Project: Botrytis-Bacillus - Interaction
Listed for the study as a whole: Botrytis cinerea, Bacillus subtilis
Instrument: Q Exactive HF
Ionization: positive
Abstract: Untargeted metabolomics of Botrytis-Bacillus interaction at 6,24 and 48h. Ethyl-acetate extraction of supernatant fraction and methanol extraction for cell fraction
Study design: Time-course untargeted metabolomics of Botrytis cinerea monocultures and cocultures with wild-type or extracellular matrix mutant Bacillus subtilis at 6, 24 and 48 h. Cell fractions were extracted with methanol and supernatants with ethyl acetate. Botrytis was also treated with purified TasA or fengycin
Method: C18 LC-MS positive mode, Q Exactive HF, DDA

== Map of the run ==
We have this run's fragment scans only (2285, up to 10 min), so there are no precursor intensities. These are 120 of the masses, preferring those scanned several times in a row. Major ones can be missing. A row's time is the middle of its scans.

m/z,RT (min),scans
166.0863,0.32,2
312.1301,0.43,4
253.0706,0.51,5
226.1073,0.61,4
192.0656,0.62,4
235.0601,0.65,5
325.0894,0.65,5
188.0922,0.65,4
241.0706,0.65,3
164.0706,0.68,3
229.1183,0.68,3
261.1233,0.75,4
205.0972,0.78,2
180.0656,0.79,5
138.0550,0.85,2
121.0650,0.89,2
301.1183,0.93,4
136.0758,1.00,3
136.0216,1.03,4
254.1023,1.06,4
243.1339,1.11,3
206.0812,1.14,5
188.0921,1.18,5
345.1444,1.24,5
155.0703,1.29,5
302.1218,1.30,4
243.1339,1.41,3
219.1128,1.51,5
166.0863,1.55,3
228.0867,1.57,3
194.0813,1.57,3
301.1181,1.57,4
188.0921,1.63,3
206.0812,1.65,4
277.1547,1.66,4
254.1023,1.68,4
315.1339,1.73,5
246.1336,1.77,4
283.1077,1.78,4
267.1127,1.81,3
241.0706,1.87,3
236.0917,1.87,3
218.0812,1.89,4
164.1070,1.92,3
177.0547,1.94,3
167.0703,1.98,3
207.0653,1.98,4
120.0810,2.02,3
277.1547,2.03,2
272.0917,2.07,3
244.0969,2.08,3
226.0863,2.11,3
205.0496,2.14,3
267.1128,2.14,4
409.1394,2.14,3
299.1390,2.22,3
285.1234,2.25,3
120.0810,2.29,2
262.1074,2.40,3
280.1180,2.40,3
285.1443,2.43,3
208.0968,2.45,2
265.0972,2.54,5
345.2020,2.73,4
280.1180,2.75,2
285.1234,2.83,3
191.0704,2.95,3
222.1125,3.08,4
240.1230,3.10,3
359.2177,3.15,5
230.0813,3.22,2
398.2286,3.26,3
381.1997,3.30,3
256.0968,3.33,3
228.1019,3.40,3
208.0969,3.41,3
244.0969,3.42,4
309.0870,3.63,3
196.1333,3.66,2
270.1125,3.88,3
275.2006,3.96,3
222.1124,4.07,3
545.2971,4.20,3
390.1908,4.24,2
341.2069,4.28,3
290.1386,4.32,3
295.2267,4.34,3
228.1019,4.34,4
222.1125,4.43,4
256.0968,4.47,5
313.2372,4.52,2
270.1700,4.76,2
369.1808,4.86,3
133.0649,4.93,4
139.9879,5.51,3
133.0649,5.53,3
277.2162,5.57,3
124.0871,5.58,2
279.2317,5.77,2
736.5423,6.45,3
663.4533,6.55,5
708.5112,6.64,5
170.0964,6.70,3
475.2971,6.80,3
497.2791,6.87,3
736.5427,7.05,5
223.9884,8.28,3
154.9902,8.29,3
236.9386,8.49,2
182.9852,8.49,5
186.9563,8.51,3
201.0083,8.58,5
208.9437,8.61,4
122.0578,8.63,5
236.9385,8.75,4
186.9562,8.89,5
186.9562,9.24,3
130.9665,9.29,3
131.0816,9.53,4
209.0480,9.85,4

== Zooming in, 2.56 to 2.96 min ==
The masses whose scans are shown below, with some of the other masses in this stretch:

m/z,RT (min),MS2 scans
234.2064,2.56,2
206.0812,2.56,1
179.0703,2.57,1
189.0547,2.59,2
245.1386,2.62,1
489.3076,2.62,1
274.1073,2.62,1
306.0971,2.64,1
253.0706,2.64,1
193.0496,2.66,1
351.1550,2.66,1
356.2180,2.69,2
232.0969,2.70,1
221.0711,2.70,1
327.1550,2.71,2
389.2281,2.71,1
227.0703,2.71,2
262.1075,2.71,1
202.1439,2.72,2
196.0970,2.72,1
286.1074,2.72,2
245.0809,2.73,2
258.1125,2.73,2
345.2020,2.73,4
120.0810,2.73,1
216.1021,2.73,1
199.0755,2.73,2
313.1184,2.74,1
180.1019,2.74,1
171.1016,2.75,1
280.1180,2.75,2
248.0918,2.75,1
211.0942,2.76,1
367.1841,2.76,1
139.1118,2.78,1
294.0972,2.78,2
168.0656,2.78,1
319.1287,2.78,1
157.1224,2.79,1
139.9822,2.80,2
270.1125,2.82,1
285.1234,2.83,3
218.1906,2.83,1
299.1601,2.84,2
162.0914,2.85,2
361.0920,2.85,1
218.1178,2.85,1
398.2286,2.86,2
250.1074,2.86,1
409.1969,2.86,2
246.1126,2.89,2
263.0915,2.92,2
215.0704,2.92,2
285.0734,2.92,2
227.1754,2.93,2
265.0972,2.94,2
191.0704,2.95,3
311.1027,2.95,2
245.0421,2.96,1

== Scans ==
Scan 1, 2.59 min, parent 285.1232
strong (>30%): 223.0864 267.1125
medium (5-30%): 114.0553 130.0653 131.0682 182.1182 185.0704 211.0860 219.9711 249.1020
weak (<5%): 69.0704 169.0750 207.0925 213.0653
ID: C16H17N2O3+; most likely C16H16N2O3 as [M+H]+. No structure assigned. Estimated probability 0.78.
Peak assignments:
114.0553 C5H8NO2+ (loss of C11H9NO)
130.0653 C9H8N+ (loss of C7H9NO3)
185.0704 C11H9N2O+ (loss of C5H8O2)
223.0864 C14H11N2O+ (loss of C2H6O2)
249.1020 C16H13N2O+ (loss of 2 H2O)
267.1125 C16H15N2O2+ (loss of H2O)

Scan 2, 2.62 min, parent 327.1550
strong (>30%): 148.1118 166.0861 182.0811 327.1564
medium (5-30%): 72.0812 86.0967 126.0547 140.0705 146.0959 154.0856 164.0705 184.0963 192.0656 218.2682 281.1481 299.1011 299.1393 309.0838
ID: Best ion formula, uncertain: C15H23N2O6+. Estimated probability 0.63.
Peak assignments:
72.0812 C4H10N+
86.0967 C5H12N+
126.0547 C6H8NO2+
140.0705 C7H10NO2+ (loss of C8H13NO4)
146.0959 C10H12N+ (loss of C5H11NO6)
148.1118 C10H14N+ (loss of C5H9NO6)
154.0856 C8H12NO2+ (loss of C7H11NO4)
164.0705 C9H10NO2+ (loss of C6H13NO4)
166.0861 C9H12NO2+ (loss of C6H11NO4)
182.0811 C9H12NO3+ (loss of C6H11NO3)
184.0963 C9H14NO3+ (loss of C6H9NO3)
192.0656 C10H10NO3+ (loss of C5H13NO3)
327.1564 C15H23N2O6+ (precursor)

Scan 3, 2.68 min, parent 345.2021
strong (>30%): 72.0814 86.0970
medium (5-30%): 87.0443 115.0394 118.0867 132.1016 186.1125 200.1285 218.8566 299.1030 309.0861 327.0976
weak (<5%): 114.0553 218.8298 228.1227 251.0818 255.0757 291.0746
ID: C16H29N2O6+; most likely C16H28N2O6 as [M+H]+. No structure assigned. Estimated probability 0.99.
Peak assignments:
72.0814 C4H10N+
86.0970 C5H12N+
87.0443 C4H7O2+
115.0394 C5H7O3+
118.0867 C5H12NO2+
132.1016 C6H14NO2+
186.1125 C9H16NO3+ (loss of C7H13NO3)
200.1285 C10H18NO3+ (loss of C6H11NO3)
228.1227 C11H18NO4+ (loss of C5H11NO2)

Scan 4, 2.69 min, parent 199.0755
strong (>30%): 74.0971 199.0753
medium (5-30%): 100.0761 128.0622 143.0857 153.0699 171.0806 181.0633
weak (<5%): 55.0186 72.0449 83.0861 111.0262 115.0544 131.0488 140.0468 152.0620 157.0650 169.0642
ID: Best ion formula, uncertain: C13H11O2+.

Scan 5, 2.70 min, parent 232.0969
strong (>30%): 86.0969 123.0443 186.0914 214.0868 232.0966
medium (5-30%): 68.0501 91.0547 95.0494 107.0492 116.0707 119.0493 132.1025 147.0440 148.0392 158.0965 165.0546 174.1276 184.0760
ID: C13H14NO3+; most likely C13H13NO3 as [M+H]+. No structure assigned. Estimated probability 0.96.
Peak assignments:
68.0501 C4H6N+ (loss of C9H8O3)
91.0547 C7H7+ (loss of C6H7NO3)
95.0494 C6H7O+ (loss of C7H7NO2)
107.0492 C7H7O+ (loss of C6H7NO2)
116.0707 C5H10NO2+ (loss of C8H4O)
119.0493 C8H7O+ (loss of C5H7NO2)
123.0443 C7H7O2+ (loss of C6H7NO)
147.0440 C9H7O2+ (loss of C4H7NO)
148.0392 C8H6NO2+ (loss of C5H8O)
158.0965 C11H12N+ (loss of C2H2O3)
165.0546 C9H9O3+ (loss of C4H5N)
184.0760 C12H10NO+ (loss of CH4O2)
186.0914 C12H12NO+ (loss of CH2O2)
214.0868 C13H12NO2+ (loss of H2O)
232.0966 C13H14NO3+ (precursor)
Candidates for C13H13NO3 [M+H]+, with the chance of each:
0.46 3-(4-hydroxyphenyl)-2-pyrrol-1-ylpropanoic acid, O=C(O)C(Cc1ccc(O)cc1)n1cccc1
0.54 not listed

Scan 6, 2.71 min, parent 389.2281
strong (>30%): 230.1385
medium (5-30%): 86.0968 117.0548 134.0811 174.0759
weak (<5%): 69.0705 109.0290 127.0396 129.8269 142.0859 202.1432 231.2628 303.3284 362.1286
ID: C18H33N2O7+; most likely C18H32N2O7 as [M+H]+. No structure assigned. Estimated probability 0.71.
Peak assignments:
86.0968 C5H12N+
117.0548 C5H9O3+
127.0396 C6H7O3+
134.0811 C5H12NO3+
142.0859 C7H12NO2+
174.0759 C7H12NO4+
230.1385 C11H20NO4+ (loss of C7H13NO3)

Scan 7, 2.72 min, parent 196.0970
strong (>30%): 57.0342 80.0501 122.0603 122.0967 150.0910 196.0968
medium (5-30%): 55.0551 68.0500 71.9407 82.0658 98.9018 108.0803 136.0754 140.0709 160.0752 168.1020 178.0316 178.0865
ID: C10H14NO3+; most likely C10H13NO3 as [M+H]+. No structure assigned. Estimated probability 0.95.
Peak assignments:
55.0551 C4H7+ (loss of C6H7NO3)
57.0342 C3H5O+ (loss of C7H9NO2)
68.0500 C4H6N+ (loss of C6H8O3)
80.0501 C5H6N+ (loss of C5H8O3)
82.0658 C5H8N+ (loss of C5H6O3)
108.0803 C7H10N+ (loss of C3H4O3)
122.0603 C7H8NO+ (loss of C3H6O2)
122.0967 C8H12N+ (loss of C2H2O3)
136.0754 C8H10NO+ (loss of C2H4O2)
140.0709 C7H10NO2+ (loss of C3H4O)
150.0910 C9H12NO+ (loss of CH2O2)
160.0752 C10H10NO+ (loss of 2 H2O)
168.1020 C9H14NO2+ (loss of CO)
178.0865 C10H12NO2+ (loss of H2O)
196.0968 C10H14NO3+ (precursor)
Candidates for C10H13NO3 [M+H]+, with the chance of each:
0.19 3-(3-propanoylpyrrol-1-yl)propanoic acid, CCC(=O)c1ccn(CCC(=O)O)c1
0.04 3-(4-ethyl-5-formyl-1H-pyrrol-3-yl)propanoic acid, CCc1c(CCC(=O)O)c[nH]c1C=O
0.77 not listed

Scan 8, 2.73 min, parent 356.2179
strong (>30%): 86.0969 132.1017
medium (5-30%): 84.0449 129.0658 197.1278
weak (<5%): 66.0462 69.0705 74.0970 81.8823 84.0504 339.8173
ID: The ion is C17H30N3O5+. Estimated probability 1.00.
Peak assignments:
69.0705 C5H9+
74.0970 C4H12N+
84.0449 C4H6NO+
86.0969 C5H12N+
129.0658 C5H9N2O2+
132.1017 C6H14NO2+

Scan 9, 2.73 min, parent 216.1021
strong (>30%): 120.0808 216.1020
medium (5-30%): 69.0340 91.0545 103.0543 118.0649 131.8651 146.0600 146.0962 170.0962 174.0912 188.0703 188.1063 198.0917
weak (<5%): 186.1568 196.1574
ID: The ion is C13H14NO2+. Estimated probability 1.00.
Peak assignments:
69.0340 C4H5O+ (loss of C9H9NO)
91.0545 C7H7+ (loss of C6H7NO2)
103.0543 C8H7+ (loss of C5H7NO2)
118.0649 C8H8N+ (loss of C5H6O2)
120.0808 C8H10N+ (loss of C5H4O2)
146.0600 C9H8NO+ (loss of C4H6O)
146.0962 C10H12N+ (loss of C3H2O2)
170.0962 C12H12N+ (loss of CH2O2)
174.0912 C11H12NO+ (loss of C2H2O)
188.0703 C11H10NO2+ (loss of C2H4)
198.0917 C13H12NO+ (loss of H2O)
216.1020 C13H14NO2+ (precursor)

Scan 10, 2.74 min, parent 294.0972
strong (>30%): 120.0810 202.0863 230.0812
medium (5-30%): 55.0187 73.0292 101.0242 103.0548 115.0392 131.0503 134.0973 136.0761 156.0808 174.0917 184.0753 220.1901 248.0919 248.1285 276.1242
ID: C14H16NO6+; most likely C14H15NO6 as [M+H]+. No structure assigned. Estimated probability 0.99.
Peak assignments:
55.0187 C3H3O+
73.0292 C3H5O2+
101.0242 C4H5O3+ (loss of C10H11NO3)
103.0548 C8H7+ (loss of C6H9NO6)
115.0392 C5H7O3+ (loss of C9H9NO3)
120.0810 C8H10N+ (loss of C6H6O6)
131.0503 C9H7O+ (loss of C5H9NO5)
134.0973 C9H12N+ (loss of C5H4O6)
136.0761 C8H10NO+ (loss of C6H6O5)
156.0808 C11H10N+ (loss of C3H6O6)
174.0917 C11H12NO+ (loss of C3H4O5)
184.0753 C12H10NO+ (loss of C2H6O5)
202.0863 C12H12NO2+ (loss of C2H4O4)
230.0812 C13H12NO3+ (loss of CH2O2 + H2O)
248.0919 C13H14NO4+ (loss of CH2O2)
Candidates for C14H15NO6 [M+H]+, with the chance of each:
0.19 O=C(O)CCC(=O)C(=O)NC(Cc1ccccc1)C(=O)O (in silico)
0.03 O=C(CCC(=O)C(=O)O)NC(Cc1ccccc1)C(=O)O (in silico)
0.78 not listed

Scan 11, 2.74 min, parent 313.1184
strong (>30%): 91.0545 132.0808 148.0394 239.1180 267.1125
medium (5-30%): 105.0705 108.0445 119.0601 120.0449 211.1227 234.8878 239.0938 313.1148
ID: C17H17N2O4+; most likely C17H16N2O4 as [M+H]+. No structure assigned. Estimated probability 0.87.
Peak assignments:
91.0545 C7H7+
105.0705 C8H9+
108.0445 C6H6NO+
119.0601 C7H7N2+ (loss of C10H10O4)
120.0449 C7H6NO+ (loss of C10H11NO3)
132.0808 C9H10N+ (loss of C8H7NO4)
148.0394 C8H6NO2+ (loss of C9H11NO2)
211.1227 C14H15N2+ (loss of C3H2O4)
239.1180 C15H15N2O+ (loss of C2H2O3)
267.1125 C16H15N2O2+ (loss of CH2O2)

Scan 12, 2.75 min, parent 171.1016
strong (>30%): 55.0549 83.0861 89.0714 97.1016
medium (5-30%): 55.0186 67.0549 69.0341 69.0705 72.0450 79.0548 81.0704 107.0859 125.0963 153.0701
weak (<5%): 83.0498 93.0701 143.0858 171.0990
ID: The ion is C9H15O3+. Estimated probability 1.00.
Peak assignments:
55.0186 C3H3O+ (loss of C6H12O2)
55.0549 C4H7+ (loss of C5H8O3)
67.0549 C5H7+ (loss of C4H8O3)
69.0341 C4H5O+ (loss of C5H10O2)
69.0705 C5H9+ (loss of C4H6O3)
79.0548 C6H7+ (loss of C3H8O3)
81.0704 C6H9+ (loss of C3H6O3)
83.0498 C5H7O+ (loss of C4H8O2)
83.0861 C6H11+ (loss of C3H4O3)
93.0701 C7H9+ (loss of C2H6O3)
97.1016 C7H13+ (loss of C2H2O3)
107.0859 C8H11+ (loss of CH2O2 + H2O)
125.0963 C8H13O+ (loss of CH2O2)

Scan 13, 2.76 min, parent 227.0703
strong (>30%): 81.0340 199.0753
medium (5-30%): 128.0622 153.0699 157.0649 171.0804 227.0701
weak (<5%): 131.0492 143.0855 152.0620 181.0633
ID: The ion is C14H11O3+. Estimated probability 1.00.
Peak assignments:
81.0340 C5H5O+ (loss of C9H6O2)
143.0855 C11H11+ (loss of C3O3)
153.0699 C12H9+ (loss of C2H2O3)
157.0649 C11H9O+ (loss of C3H2O2)
171.0804 C12H11O+ (loss of C2O2)
199.0753 C13H11O2+ (loss of CO)
227.0701 C14H11O3+ (precursor)

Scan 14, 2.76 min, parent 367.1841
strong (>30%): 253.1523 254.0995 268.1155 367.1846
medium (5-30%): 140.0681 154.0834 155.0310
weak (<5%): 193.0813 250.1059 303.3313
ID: Appears at about the same time as scan 3, and the two masses fit one molecule, C16H28N2O6, as [M+H]+ there and [M+Na]+ here. That would make the ion C16H28N2NaO6+.
Peak assignments:
140.0681 C5H11NNaO2+
154.0834 C6H13NNaO2+
250.1059 C11H17NNaO4+ (loss of C5H11NO2)
253.1523 C11H22N2NaO3+ (loss of C5H6O3)
268.1155 C11H19NNaO5+ (loss of C5H9NO)
367.1846 C16H28N2NaO6+ (precursor)
Candidates for C16H28N2O6 [M+Na]+, with the chance of each:
0.07 CC(C)CC(NC(=O)CCCC(=O)O)C(=O)NC(C(=O)O)C(C)C (in silico)
0.03 CC(C)CC(NC(=O)C(NC(=O)CCCC(=O)O)C(C)C)C(=O)O (in silico)
0.90 not listed

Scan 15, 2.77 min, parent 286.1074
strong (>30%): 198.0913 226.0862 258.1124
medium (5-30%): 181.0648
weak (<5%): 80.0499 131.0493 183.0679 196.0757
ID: The ion is C16H16NO4+. Estimated probability 1.00.
Peak assignments:
181.0648 C13H9O+ (loss of C3H7NO3)
198.0913 C13H12NO+ (loss of C3H4O3)
226.0862 C14H12NO2+ (loss of C2H4O2)
258.1124 C15H16NO3+ (loss of CO)

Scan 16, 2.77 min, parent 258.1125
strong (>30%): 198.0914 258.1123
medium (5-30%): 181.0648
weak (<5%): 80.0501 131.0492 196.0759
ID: The ion is C15H16NO3+. Estimated probability 0.99.
Peak assignments:
181.0648 C13H9O+ (loss of C2H7NO2)
198.0914 C13H12NO+ (loss of C2H4O2)
258.1123 C15H16NO3+ (precursor)

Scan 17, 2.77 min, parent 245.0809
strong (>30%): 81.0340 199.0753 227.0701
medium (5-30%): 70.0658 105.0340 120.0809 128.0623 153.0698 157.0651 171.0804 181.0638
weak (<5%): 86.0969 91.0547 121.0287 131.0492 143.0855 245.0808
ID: C14H13O4+; most likely C14H12O4 as [M+H]+. No structure assigned. Estimated probability 0.77.
Peak assignments:
81.0340 C5H5O+ (loss of C9H8O3)
105.0340 C7H5O+ (loss of C7H8O3)
143.0855 C11H11+ (loss of C3H2O4)
153.0698 C12H9+ (loss of C2H4O4)
157.0651 C11H9O+ (loss of C3H4O3)
171.0804 C12H11O+ (loss of C2H2O3)
199.0753 C13H11O2+ (loss of CH2O2)
227.0701 C14H11O3+ (loss of H2O)
245.0808 C14H13O4+ (precursor)

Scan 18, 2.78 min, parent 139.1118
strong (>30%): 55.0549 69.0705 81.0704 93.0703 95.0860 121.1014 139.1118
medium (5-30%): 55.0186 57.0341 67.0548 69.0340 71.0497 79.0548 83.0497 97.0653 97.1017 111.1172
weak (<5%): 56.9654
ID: The ion is C9H15O+. Estimated probability 1.00.
Peak assignments:
55.0186 C3H3O+ (loss of C6H12)
55.0549 C4H7+ (loss of C5H8O)
57.0341 C3H5O+ (loss of C6H10)
67.0548 C5H7+ (loss of C4H8O)
69.0340 C4H5O+ (loss of C5H10)
69.0705 C5H9+ (loss of C4H6O)
71.0497 C4H7O+ (loss of C5H8)
79.0548 C6H7+ (loss of C3H8O)
81.0704 C6H9+ (loss of C3H6O)
83.0497 C5H7O+ (loss of C4H8)
93.0703 C7H9+ (loss of C2H6O)
95.0860 C7H11+ (loss of C2H4O)
97.0653 C6H9O+ (loss of C3H6)
97.1017 C7H13+ (loss of C2H2O)
111.1172 C8H15+ (loss of CO)
121.1014 C9H13+ (loss of H2O)
139.1118 C9H15O+ (precursor)

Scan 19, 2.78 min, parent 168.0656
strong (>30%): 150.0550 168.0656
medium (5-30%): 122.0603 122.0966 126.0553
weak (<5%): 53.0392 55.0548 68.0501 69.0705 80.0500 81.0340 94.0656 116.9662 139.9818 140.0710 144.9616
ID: C8H10NO3+; most likely C8H9NO3 as [M+H]+. No structure assigned. Estimated probability 0.98.
Peak assignments:
68.0501 C4H6N+ (loss of C4H4O3)
80.0500 C5H6N+ (loss of C3H4O3)
81.0340 C5H5O+ (loss of C3H5NO2)
122.0603 C7H8NO+ (loss of CH2O2)
126.0553 C6H8NO2+ (loss of C2H2O)
150.0550 C8H8NO2+ (loss of H2O)
168.0656 C8H10NO3+ (precursor)

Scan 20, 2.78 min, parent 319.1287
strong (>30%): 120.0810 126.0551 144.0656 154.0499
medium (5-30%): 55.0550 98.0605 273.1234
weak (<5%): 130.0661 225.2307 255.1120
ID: C16H19N2O5+; most likely C16H18N2O5 as [M+H]+. No structure assigned. Estimated probability 0.98.
Peak assignments:
55.0550 C4H7+
98.0605 C5H8NO+
120.0810 C8H10N+ (loss of C8H9NO5)
126.0551 C6H8NO2+ (loss of C10H11NO3)
144.0656 C6H10NO3+ (loss of C10H9NO2)
154.0499 C7H8NO3+ (loss of C9H11NO2)
273.1234 C15H17N2O3+ (loss of CH2O2)

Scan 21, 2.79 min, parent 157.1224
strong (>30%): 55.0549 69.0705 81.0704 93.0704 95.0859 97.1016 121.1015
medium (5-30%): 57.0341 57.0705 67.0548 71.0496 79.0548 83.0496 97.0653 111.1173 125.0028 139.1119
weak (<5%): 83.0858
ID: Tentatively Delta-nonalactone, CCCCC1CCCC(=O)O1 or a related isomer (C9H16O2, [M+H]+). Estimated probability 0.50.
Peak assignments:
55.0549 C4H7+ (loss of C5H10O2)
57.0341 C3H5O+ (loss of C6H12O)
57.0705 C4H9+ (loss of C5H8O2)
67.0548 C5H7+ (loss of C4H10O2)
69.0705 C5H9+ (loss of C4H8O2)
71.0496 C4H7O+ (loss of C5H10O)
79.0548 C6H7+
81.0704 C6H9+ (loss of C3H8O2)
83.0496 C5H7O+ (loss of C4H10O)
83.0858 C6H11+ (loss of C3H6O2)
93.0704 C7H9+
95.0859 C7H11+ (loss of C2H6O2)
97.0653 C6H9O+ (loss of C3H8O)
97.1016 C7H13+ (loss of C2H4O2)
111.1173 C8H15+ (loss of CH2O2)
121.1015 C9H13+ (loss of 2 H2O)
139.1119 C9H15O+ (loss of H2O)
Candidates for C9H16O2 [M+H]+, with the chance of each:
0.28 Delta-nonalactone, CCCCC1CCCC(=O)O1
0.14 -Nonanolactone, CCCCCC1CCC(=O)O1
0.05 3-Methyl-4-octanolide, CCCCC1OC(=O)CC1C
0.03 4-Hydroxynonenal, CCCCCC(O)C=CC=O
0.50 not listed

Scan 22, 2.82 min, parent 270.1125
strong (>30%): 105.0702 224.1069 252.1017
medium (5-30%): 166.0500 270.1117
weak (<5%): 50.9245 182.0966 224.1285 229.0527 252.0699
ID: C16H16NO3+; most likely C16H15NO3 as [M+H]+. No structure assigned. Estimated probability 0.97.
Peak assignments:
105.0702 C8H9+ (loss of C8H7NO3)
166.0500 C8H8NO3+ (loss of C8H8)
224.1069 C15H14NO+ (loss of CH2O2)
252.1017 C16H14NO2+ (loss of H2O)
270.1117 C16H16NO3+ (precursor)

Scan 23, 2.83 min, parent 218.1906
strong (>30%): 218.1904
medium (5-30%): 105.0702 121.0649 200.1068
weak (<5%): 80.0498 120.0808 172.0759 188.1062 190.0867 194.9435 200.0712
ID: C15H24N+; most likely C15H23N as [M+H]+. No structure assigned.

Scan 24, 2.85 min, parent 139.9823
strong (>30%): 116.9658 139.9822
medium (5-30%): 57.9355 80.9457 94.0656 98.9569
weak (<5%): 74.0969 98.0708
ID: Reads as inorganic or metal-containing ion. Estimated probability 0.80.

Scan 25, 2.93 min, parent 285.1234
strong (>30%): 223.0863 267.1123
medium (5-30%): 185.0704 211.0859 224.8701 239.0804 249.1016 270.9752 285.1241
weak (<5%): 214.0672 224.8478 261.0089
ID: The ion is C16H17N2O3+. A better scan would help confirm this.

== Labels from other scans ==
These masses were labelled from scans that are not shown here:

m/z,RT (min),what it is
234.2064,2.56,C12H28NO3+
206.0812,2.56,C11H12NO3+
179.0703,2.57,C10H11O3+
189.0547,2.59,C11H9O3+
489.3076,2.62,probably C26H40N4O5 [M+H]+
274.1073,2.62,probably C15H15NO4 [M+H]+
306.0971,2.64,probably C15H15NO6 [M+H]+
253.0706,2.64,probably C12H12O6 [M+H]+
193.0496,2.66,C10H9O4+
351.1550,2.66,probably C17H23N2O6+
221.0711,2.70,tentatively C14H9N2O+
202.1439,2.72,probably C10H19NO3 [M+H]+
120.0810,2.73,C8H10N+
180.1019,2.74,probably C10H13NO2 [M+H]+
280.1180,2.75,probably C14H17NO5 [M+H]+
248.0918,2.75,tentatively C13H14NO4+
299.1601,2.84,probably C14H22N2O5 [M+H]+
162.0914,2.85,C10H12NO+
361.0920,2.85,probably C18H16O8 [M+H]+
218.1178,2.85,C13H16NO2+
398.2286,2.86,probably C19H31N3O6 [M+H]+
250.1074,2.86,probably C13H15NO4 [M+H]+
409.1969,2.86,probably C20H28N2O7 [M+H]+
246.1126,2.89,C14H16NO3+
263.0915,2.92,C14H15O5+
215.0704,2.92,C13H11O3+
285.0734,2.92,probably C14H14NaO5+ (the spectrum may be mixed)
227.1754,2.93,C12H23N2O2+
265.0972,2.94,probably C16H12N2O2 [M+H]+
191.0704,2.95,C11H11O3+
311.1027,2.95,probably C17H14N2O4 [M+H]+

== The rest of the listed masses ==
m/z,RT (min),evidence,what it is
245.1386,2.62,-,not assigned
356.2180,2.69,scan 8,C17H30N3O5+
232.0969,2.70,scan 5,probably C13H13NO3 [M+H]+
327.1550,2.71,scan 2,tentatively C15H23N2O6+
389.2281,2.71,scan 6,probably C18H32N2O7 [M+H]+
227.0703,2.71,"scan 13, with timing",probably [M+H-H2O]+ of the molecule that gives 245.0809 (C14H12O4)
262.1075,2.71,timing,probably [M+H-H2O]+ of the molecule that gives 280.1180 (C14H17NO5)
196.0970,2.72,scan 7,probably C10H13NO3 [M+H]+
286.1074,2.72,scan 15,C16H16NO4+
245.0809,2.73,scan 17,probably C14H12O4 [M+H]+
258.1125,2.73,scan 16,C15H16NO3+
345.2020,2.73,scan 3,probably C16H28N2O6 [M+H]+
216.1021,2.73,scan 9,C13H14NO2+
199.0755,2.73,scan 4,tentatively C13H11O2+
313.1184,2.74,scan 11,probably C17H16N2O4 [M+H]+
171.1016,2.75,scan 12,C9H15O3+
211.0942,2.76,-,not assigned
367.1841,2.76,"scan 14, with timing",probably [M+Na]+ of the molecule that gives 345.2020 (C16H28N2O6)
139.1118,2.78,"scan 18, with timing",probably [M+H-H2O]+ of the molecule that gives 157.1224 (tentatively Delta-nonalactone or an isomer)
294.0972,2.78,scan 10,probably C14H15NO6 [M+H]+
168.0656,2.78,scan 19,probably C8H9NO3 [M+H]+
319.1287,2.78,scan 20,probably C16H18N2O5 [M+H]+
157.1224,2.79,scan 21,"tentatively Delta-nonalactone or an isomer, C9H16O2 [M+H]+"
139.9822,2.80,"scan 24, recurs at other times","probably an inorganic or metal-containing ion (perhaps background, or a peak's tail)"
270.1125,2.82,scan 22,probably C16H15NO3 [M+H]+
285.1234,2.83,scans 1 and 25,probably C16H16N2O3 [M+H]+
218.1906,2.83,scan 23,probably C15H23N [M+H]+
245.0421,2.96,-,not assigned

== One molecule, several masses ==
- At 2.73 min, 2 masses probably come from one molecule, C14H12O4: 245.0809 [M+H]+ and 227.0703 [M+H-H2O]+.
- At 2.73 min, 2 masses probably come from one molecule, C16H28N2O6: 345.2020 [M+H]+ and 367.1841 [M+Na]+.
- At 2.75 min, 2 masses probably come from one molecule, C14H17NO5: 280.1180 [M+H]+ and 262.1075 [M+H-H2O]+.
- At 2.79 min, 2 masses probably come from one molecule, tentatively Delta-nonalactone or an isomer (C9H16O2): 157.1224 [M+H]+ and 139.1118 [M+H-H2O]+.